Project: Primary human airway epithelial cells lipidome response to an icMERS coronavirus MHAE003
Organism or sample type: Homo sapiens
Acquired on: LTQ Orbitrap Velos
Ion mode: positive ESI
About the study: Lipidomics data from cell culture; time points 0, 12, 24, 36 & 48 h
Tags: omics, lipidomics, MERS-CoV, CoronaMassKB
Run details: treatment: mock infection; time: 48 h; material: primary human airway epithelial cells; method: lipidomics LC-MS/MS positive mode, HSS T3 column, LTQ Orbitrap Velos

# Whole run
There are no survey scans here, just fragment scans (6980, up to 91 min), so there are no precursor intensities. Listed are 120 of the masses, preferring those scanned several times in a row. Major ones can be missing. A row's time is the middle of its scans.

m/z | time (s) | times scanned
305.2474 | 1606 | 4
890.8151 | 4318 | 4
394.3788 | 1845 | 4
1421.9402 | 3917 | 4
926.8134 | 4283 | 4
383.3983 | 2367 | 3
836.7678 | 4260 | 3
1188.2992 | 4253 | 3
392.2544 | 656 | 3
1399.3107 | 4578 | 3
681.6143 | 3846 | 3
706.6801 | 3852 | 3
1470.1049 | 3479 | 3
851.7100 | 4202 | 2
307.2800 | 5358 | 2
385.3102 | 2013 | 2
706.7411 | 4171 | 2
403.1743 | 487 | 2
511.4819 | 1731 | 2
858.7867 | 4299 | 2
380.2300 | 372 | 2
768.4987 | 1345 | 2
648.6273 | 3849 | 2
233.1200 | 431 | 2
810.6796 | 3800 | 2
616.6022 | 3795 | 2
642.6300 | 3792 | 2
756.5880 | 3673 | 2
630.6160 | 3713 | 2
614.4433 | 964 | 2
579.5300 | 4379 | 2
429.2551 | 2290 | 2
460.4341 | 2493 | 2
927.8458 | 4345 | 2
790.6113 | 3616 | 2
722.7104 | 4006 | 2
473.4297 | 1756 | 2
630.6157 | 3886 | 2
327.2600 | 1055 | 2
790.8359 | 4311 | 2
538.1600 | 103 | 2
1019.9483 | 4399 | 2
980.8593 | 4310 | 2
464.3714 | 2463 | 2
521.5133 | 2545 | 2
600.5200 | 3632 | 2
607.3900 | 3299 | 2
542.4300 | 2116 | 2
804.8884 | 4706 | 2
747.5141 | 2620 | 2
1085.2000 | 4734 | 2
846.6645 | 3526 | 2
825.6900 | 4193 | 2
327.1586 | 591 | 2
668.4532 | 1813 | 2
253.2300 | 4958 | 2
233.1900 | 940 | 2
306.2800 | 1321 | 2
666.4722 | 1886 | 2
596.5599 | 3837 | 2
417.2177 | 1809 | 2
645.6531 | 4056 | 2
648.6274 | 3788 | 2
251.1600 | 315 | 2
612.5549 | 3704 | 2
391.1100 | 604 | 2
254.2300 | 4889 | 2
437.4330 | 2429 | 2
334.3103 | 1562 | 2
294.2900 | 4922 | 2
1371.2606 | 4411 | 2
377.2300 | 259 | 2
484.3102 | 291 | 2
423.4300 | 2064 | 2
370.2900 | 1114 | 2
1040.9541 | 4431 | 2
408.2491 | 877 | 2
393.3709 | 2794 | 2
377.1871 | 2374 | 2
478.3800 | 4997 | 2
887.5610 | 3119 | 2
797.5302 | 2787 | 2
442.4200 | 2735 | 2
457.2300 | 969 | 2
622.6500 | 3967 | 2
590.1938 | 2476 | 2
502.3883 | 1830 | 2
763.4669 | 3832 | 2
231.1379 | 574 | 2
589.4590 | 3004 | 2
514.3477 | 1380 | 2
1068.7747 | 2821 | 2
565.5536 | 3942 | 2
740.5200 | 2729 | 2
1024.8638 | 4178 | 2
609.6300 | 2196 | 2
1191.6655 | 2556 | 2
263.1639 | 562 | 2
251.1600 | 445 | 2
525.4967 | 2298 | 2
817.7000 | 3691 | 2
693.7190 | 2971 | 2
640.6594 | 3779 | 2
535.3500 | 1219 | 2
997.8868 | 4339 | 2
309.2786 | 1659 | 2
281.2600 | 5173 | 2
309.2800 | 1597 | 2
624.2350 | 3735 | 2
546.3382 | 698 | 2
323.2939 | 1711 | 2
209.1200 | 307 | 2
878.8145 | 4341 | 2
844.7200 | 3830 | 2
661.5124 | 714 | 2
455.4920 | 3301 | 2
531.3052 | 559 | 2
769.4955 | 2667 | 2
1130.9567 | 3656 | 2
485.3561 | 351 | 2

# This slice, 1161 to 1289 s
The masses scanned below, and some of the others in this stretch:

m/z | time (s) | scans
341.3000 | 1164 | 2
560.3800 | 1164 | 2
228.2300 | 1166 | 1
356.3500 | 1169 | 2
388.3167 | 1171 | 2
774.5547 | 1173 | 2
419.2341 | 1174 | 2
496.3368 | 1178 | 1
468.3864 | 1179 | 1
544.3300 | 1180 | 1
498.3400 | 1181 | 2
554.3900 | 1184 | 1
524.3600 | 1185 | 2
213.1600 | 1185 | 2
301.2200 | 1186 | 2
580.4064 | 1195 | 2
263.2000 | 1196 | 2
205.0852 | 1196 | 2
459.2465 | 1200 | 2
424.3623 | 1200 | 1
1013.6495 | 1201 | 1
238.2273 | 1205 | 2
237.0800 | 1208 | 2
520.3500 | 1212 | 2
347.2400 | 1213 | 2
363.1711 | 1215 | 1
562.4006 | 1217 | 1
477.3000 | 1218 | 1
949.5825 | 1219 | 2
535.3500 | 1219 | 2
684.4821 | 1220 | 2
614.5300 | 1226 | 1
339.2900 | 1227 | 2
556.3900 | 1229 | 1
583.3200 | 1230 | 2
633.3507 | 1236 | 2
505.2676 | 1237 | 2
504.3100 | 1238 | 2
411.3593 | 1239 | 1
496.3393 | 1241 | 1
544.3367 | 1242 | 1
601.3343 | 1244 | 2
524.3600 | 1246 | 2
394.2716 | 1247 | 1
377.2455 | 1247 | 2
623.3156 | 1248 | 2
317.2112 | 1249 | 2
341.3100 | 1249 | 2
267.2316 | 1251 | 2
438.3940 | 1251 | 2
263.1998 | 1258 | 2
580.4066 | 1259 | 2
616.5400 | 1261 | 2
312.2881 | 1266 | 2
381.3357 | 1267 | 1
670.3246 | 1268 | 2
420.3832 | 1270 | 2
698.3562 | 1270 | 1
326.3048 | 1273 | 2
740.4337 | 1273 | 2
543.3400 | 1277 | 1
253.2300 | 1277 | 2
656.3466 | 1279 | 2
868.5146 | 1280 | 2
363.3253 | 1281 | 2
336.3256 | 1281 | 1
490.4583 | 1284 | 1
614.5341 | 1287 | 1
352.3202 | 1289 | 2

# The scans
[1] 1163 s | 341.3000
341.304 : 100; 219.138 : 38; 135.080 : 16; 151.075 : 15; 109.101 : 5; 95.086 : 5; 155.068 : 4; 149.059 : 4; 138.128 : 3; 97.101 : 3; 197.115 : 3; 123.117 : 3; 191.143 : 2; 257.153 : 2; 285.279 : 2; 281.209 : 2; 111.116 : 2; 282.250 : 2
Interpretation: Small ions: 138.128 C9H16N+, 123.117 C9H15+, 111.116 C8H15+, 109.101 C8H13+, 97.101 C7H13+, 95.086 C7H11+.

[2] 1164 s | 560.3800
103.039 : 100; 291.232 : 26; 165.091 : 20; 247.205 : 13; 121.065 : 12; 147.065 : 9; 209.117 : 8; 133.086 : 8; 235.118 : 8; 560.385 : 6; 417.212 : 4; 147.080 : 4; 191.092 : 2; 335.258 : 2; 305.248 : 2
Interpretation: [M+NH4]+ of C29H50O9; a weak lead is CCCCCCCCCc1ccc(OCCOCCOCCOCCOCCOCCOCC(=O)O)cc1 or something close to it.
Fragment ions:
m/z 103.039 C4H7O3+
m/z 121.065 C8H9O+
m/z 133.086 C6H13O3+
m/z 147.065 C6H11O4+
m/z 165.091 C10H13O2+
m/z 209.117 C12H17O3+
m/z 235.118 C10H19O6+
m/z 247.205 C17H27O+
m/z 291.232 C19H31O2+
m/z 417.212 C20H33O9+
m/z 560.385 C29H54NO9+ (precursor)
Candidates for C29H50O9 [M+NH4]+, with the chance of each:
20% CCCCCCCCCc1ccc(OCCOCCOCCOCCOCCOCCOCC(=O)O)cc1
6% CCC(C)CCC(CC)c1ccc(OCCOCCOCCOCCOCCOCCOCC(=O)O)cc1
74% something else

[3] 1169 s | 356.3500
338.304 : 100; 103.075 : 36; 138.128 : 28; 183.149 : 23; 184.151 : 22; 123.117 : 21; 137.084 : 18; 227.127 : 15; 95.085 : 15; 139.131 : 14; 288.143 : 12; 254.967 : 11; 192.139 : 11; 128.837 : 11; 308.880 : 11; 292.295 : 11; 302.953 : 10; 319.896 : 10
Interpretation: Best ion formula, uncertain: C22H46NO2+. A better scan would help confirm this.

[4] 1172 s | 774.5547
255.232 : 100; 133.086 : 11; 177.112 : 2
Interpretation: [M+NH4]+ of C38H76O14; a weak lead is CCCCCCCCCCCCCC(=O)OCCOCCOCCOCCOCCOCCOCCOCCOCCOCCOCCOCCO or something close to it.
Fragment ions:
m/z 133.086 C6H13O3+
m/z 255.232 C16H31O2+

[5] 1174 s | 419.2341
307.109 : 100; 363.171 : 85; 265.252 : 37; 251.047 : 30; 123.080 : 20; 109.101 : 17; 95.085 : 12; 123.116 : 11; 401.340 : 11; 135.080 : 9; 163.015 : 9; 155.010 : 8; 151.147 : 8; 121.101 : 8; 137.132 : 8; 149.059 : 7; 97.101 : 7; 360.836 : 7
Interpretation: Ion C24H36O4P+, likely [M+H]+ of C24H35O4P; structure open. Class: Organic phosphoric acids and derivatives. A better scan would help confirm this.
Fragment ions:
m/z 95.085 C7H11+
m/z 97.101 C7H13+
m/z 109.101 C8H13+
m/z 121.101 C9H13+
m/z 123.080 C8H11O+
m/z 123.116 C9H15+
m/z 135.080 C9H11O+
m/z 137.132 C10H17+
m/z 151.147 C11H19+
m/z 163.015 C5H8O4P+
m/z 251.047 C12H12O4P+
m/z 265.252 C18H33O+
m/z 307.109 C16H20O4P+
m/z 363.171 C20H28O4P+ loss of C4H8
Candidates for C24H35O4P [M+H]+, with the chance of each:
20% CC(C)(C)c1ccc(OP(=O)(O)Oc2ccccc2C(C)(C)C)c(C(C)(C)C)c1
5% CC(C)(C)c1ccc(OP(=O)(O)Oc2ccc(C(C)(C)C)cc2C(C)(C)C)cc1 (in silico)
75% something else

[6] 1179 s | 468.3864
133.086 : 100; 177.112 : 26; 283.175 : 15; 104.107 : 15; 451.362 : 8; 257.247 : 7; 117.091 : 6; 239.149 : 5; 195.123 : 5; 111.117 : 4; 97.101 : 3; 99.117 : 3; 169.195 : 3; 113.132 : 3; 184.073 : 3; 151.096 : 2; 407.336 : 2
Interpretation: Ion C24H54NO7+, likely [M+NH4]+ of C24H50O7; structure open. Class: Organooxygen compounds. A better scan would help confirm this.
Fragment ions:
m/z 111.117 C8H15+
m/z 117.091 C6H13O2+
m/z 195.123 C8H19O5+
m/z 239.149 C10H23O6+
m/z 257.247 C16H33O2+
m/z 283.175 C12H27O7+
m/z 451.362 C24H51O7+ loss of NH3
Candidates for C24H50O7 [M+NH4]+, with the chance of each:
44% Hexaethylene glycol monododecyl ether, CCCCCCCCCCCCOCCOCCOCCOCCOCCOCCO
56% something else

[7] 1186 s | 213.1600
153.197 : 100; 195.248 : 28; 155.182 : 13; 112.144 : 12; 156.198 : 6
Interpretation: Ion formula C11H21N2O2+; adduct and structure open. A better scan would help confirm this. Much of the strong signal is not assigned to this ion.

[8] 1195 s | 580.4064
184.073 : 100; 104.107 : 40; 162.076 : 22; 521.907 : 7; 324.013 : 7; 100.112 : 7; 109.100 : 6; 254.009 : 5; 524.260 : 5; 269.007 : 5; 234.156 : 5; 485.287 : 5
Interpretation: Small ions: 104.107 C5H14NO+, 100.112 C6H14N+. Commonly read as 104.107 (choline), though other structures fit.

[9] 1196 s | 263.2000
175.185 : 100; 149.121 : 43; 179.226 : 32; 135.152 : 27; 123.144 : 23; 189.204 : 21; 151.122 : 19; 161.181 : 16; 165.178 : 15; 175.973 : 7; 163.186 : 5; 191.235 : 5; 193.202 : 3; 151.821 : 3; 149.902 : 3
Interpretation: Ion formula C17H27O2+; adduct and structure open. A better scan would help confirm this. Much of the strong signal is not assigned to this ion.

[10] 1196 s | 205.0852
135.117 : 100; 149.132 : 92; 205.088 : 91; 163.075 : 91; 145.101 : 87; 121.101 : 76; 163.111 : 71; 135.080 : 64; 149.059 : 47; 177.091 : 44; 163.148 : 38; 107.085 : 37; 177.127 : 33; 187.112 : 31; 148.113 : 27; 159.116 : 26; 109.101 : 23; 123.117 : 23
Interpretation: Best ion formula, uncertain: C12H13O3+.
Fragment ions:
m/z 107.085 C8H11+ loss of C4H2O3
m/z 121.101 C9H13+ loss of C3O3
m/z 135.080 C9H11O+ loss of C3H2O2
m/z 149.059 C9H9O2+ loss of C3H4O
m/z 163.075 C10H11O2+ loss of C2H2O
m/z 177.091 C11H13O2+ loss of CO
m/z 205.088 C12H13O3+ (precursor)

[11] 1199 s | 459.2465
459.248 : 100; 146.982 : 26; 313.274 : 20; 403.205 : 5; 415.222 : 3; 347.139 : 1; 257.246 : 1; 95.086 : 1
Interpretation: [M+Na]+ of C21H41O7P; a weak lead is C=COP(=O)(O)OCC(O)COC(=O)CCCCCCCCCCCCCCC or something close to it. Class: Glycerophospholipids.
Fragment ions:
m/z 146.982 C2H5NaO4P+
m/z 313.274 C19H37O3+
m/z 459.248 C21H41NaO7P+ (precursor)
Candidates for C21H41O7P [M+Na]+, with the chance of each:
25% C=COP(=O)(O)OCC(O)COC(=O)CCCCCCCCCCCCCCC
10% CCCCCCCCCCCCCCCC(=O)OCC(O)COP1(=O)OCCO1 (in silico)
65% something else

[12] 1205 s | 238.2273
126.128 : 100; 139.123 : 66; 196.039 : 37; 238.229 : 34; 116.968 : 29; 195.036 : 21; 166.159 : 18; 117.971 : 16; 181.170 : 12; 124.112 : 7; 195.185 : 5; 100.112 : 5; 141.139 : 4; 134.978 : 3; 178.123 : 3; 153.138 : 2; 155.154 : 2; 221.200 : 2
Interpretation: Best ion formula, uncertain: C14H28N3+.
Fragment ions:
m/z 100.112 C6H14N+
m/z 124.112 C8H14N+
m/z 126.128 C8H16N+
m/z 139.123 C8H15N2+ loss of C6H13N
m/z 141.139 C8H17N2+ loss of C6H11N
m/z 166.159 C11H20N+ loss of C3H8N2
m/z 181.170 C11H21N2+ loss of C3H7N
m/z 195.185 C12H23N2+ loss of C2H5N
m/z 238.229 C14H28N3+ (precursor)

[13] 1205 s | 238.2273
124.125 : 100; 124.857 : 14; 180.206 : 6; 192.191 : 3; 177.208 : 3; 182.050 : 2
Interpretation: Ranked ion formulas (unconfirmed): C14H28N3+ 0.09.

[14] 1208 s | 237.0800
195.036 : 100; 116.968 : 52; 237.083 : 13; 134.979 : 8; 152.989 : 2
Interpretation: Reads as inorganic or metal-containing ion.

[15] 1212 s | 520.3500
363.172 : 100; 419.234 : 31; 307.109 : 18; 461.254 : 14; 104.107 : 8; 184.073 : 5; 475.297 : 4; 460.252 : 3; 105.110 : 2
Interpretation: Best ion formula, uncertain: C30H51NO4P+. A better scan would help confirm this.
Fragment ions:
m/z 184.073 C5H15NO4P+
m/z 307.109 C16H20O4P+
m/z 363.172 C20H28O4P+
m/z 419.234 C24H36O4P+
Candidates for C30H47O4P [M+NH4]+, with the chance of each:
28% bis(2,4-ditert-butylphenyl) ethyl phosphate, CCOP(=O)(Oc1ccc(C(C)(C)C)cc1C(C)(C)C)Oc1ccc(C(C)(C)C)cc1C(C)(C)C
72% something else

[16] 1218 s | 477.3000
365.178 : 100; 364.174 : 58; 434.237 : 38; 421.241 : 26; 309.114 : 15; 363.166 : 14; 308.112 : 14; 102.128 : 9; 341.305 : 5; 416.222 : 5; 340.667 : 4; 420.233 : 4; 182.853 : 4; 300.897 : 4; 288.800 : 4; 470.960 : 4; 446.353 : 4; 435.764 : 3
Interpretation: Losses from the precursor: C4H8 to 421.241. Small ions: 102.128 C6H16N+.

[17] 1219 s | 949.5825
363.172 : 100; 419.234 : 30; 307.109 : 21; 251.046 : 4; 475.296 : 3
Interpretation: Best ion formula, uncertain: C56H87O8P2+.

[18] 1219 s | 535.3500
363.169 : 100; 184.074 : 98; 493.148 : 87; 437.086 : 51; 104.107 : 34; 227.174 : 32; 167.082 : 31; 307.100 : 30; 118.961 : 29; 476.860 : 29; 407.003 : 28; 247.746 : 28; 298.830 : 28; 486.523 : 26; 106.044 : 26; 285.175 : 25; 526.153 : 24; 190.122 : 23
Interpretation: A weak lead: LPC 18:3, C26H48NO7P, [M+NH4]+.

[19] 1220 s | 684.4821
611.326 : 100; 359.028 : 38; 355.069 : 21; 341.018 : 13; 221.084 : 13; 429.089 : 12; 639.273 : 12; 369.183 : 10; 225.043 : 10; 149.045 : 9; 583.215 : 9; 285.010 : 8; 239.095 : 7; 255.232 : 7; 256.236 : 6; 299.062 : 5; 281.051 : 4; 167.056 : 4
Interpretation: Reads as siloxane background ion.

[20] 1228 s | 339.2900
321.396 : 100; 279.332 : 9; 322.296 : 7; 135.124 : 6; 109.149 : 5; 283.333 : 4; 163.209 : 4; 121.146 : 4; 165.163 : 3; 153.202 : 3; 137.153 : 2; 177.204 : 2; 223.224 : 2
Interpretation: Ion formula C21H39O3+; adduct and structure open. A better scan would help confirm this. Much of the strong signal is not assigned to this ion.

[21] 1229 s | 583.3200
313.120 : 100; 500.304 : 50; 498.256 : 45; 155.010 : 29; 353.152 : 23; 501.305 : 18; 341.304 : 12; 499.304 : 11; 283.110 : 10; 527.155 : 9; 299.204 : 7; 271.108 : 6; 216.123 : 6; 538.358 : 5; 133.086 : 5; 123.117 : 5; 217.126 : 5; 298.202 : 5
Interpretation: Likely the lipid LPI 18:0 (C27H53O12P, [M+H-H2O]+). A better scan would help confirm this.
Fragment ions:
m/z 123.117 C9H15+
m/z 133.086 C6H13O3+
m/z 155.010 C3H8O5P+
m/z 271.108 C13H20O4P+
m/z 313.120 C15H22O5P+
m/z 341.304 C21H41O3+
m/z 499.304 C23H48O9P+ loss of C4H4O2

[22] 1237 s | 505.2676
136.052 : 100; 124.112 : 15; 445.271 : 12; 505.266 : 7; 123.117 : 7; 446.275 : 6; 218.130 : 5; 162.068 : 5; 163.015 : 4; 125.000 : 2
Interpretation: Small ions: 124.112 C8H14N+, 123.117 C9H15+.

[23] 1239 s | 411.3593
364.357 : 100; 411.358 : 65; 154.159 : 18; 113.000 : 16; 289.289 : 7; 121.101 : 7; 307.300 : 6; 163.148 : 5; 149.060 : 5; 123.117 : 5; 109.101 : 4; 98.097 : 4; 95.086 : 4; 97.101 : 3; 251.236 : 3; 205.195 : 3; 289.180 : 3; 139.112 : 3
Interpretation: Small ions: 163.148 C12H19+, 154.159 C10H20N+, 121.101 C9H13+.

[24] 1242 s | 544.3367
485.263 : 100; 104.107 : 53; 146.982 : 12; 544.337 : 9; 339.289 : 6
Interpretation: Likely the lipid LPC 20:4 (C28H50NO7P, [M+H]+).
Fragment ions:
m/z 104.107 C5H14NO+
m/z 339.289 C21H39O3+
m/z 485.263 C25H42O7P+ loss of C3H9N
m/z 544.337 C28H51NO7P+ (precursor)

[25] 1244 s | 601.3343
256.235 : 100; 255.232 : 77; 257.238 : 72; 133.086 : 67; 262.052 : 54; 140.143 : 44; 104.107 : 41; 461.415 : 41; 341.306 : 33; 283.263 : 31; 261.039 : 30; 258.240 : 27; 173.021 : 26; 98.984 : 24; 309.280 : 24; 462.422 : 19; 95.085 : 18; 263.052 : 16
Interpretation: Small ions: 140.143 C9H18N+, 104.107 C5H14NO+, 95.085 C7H11+. Commonly read as 104.107 (choline), though other structures fit.

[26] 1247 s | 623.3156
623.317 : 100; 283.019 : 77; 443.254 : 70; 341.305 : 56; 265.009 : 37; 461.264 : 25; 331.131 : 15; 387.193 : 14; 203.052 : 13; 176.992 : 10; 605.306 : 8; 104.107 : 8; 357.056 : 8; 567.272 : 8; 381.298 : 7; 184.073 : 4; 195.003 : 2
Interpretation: Likely the lipid LPI 18:0 (C27H53O12P, [M+Na]+).
Fragment ions:
m/z 176.992 C3H7NaO5P+
m/z 203.052 C6H12NaO6+
m/z 341.305 C21H41O3+
m/z 387.193 C17H33NaO6P+
m/z 443.254 C21H41NaO6P+
m/z 461.264 C21H43NaO7P+
m/z 605.306 C27H51NaO11P+ loss of H2O
m/z 623.317 C27H53NaO12P+ (precursor)

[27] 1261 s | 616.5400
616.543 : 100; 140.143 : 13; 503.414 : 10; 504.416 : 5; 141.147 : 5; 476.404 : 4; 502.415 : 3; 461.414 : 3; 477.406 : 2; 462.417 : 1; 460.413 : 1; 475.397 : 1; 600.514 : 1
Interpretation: Reads as inorganic or metal-containing ion. A better scan would help confirm this.

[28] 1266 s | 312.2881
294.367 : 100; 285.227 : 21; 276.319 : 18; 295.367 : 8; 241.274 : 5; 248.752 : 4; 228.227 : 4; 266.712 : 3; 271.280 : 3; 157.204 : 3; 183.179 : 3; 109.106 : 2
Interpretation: Best ion formula, uncertain: C19H38NO2+. Much of the strong signal is not assigned to this ion.

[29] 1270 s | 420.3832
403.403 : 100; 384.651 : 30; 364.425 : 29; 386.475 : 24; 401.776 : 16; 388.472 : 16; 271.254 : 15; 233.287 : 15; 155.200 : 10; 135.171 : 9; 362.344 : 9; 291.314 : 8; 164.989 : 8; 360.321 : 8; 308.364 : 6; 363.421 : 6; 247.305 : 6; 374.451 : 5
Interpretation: Best ion formula, uncertain: C27H50NO2+. A better scan would help confirm this. Much of the strong signal is not assigned to this ion.

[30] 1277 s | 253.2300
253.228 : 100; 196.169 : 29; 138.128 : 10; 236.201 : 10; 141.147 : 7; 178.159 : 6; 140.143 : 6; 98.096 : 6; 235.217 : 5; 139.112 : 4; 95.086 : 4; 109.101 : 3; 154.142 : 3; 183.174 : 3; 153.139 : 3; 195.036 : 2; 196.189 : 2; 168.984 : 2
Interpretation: No annotation.

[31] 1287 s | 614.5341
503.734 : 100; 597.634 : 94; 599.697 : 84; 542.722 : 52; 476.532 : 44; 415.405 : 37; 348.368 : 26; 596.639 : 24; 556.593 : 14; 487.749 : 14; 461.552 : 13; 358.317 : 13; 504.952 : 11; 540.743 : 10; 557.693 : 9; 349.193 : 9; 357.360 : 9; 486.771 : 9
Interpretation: Reads as inorganic or metal-containing ion. A better scan would help confirm this.

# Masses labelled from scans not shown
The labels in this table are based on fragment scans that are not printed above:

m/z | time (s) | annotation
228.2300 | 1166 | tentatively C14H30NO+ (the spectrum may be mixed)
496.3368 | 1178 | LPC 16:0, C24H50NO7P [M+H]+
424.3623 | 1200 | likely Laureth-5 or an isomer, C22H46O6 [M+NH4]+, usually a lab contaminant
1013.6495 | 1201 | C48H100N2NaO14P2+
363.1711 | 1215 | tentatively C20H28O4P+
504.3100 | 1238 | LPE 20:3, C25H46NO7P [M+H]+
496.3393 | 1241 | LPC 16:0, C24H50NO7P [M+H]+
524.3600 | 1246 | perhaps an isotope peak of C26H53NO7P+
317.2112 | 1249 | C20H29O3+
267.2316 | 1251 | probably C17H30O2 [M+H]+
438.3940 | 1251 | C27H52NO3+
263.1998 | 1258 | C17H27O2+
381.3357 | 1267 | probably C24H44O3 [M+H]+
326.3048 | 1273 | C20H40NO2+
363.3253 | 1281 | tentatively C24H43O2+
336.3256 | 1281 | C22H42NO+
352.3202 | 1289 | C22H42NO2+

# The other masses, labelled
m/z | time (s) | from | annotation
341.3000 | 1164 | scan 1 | unlabelled
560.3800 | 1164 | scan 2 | tentatively CCCCCCCCCc1ccc(OCCOCCOCCOCCOCCOCCOCC(=O)O)cc1 or an isomer, C29H50O9 [M+NH4]+, usually a lab contaminant
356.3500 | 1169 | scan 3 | tentatively C22H46NO2+
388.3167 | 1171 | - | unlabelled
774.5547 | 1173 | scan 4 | tentatively CCCCCCCCCCCCCC(=O)OCCOCCOCCOCCOCCOCCOCCOCCOCCOCCOCCOCCO or an isomer, C38H76O14 [M+NH4]+, usually a lab contaminant
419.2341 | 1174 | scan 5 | probably C24H35O4P [M+H]+
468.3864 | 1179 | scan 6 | probably C24H50O7 [M+NH4]+
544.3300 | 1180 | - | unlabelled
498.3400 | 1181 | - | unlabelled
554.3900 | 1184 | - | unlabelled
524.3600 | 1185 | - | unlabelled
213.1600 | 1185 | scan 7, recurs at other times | probably C11H21N2O2+ (the spectrum may be mixed) (perhaps background, or a peak's tail)
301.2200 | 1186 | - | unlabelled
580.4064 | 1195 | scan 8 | unlabelled
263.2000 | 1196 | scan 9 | probably C17H27O2+ (the spectrum may be mixed)
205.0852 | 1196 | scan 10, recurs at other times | tentatively C12H13O3+ (perhaps background, or a peak's tail)
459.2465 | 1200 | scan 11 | tentatively C=COP(=O)(O)OCC(O)COC(=O)CCCCCCCCCCCCCCC or an isomer, C21H41O7P [M+Na]+
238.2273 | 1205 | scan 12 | tentatively C14H28N3+
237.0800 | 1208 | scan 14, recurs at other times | probably an inorganic or metal-containing ion (perhaps background, or a peak's tail)
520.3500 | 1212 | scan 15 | tentatively C30H51NO4P+
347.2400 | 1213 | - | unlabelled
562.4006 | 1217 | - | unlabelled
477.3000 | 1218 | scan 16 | unlabelled
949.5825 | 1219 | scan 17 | tentatively C56H87O8P2+
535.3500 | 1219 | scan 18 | tentatively LPC 18:3, C26H48NO7P [M+NH4]+
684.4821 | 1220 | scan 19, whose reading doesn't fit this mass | unlabelled
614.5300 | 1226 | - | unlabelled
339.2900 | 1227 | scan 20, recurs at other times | probably C21H39O3+ (the spectrum may be mixed) (perhaps background, or a peak's tail)
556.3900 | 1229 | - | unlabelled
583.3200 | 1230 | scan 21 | likely LPI 18:0, C27H53O12P [M+H-H2O]+
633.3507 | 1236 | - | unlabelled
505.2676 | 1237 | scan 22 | unlabelled
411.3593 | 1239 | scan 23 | unlabelled
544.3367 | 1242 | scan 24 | likely LPC 20:4, C28H50NO7P [M+H]+
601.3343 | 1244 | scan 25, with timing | probably [M+H]+ of the molecule that gives 623.3156 (likely LPI 18:0)
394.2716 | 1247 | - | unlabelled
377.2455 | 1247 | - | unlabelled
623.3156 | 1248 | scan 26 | likely LPI 18:0, C27H53O12P [M+Na]+
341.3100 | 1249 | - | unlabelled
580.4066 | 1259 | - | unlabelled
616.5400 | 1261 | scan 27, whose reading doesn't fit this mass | unlabelled
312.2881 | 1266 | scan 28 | tentatively C19H38NO2+ (the spectrum may be mixed)
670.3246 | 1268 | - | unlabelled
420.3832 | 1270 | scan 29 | tentatively C27H50NO2+ (the spectrum may be mixed)
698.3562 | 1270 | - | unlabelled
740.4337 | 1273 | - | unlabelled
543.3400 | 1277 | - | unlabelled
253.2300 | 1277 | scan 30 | unlabelled
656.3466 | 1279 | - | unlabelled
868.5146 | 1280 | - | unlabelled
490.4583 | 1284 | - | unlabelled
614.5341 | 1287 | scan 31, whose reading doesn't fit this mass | unlabelled

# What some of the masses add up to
- At 1248 s, 2 masses probably come from one molecule, likely LPI 18:0 (C27H53O12P): 623.3156 [M+Na]+ and 601.3343 [M+H]+.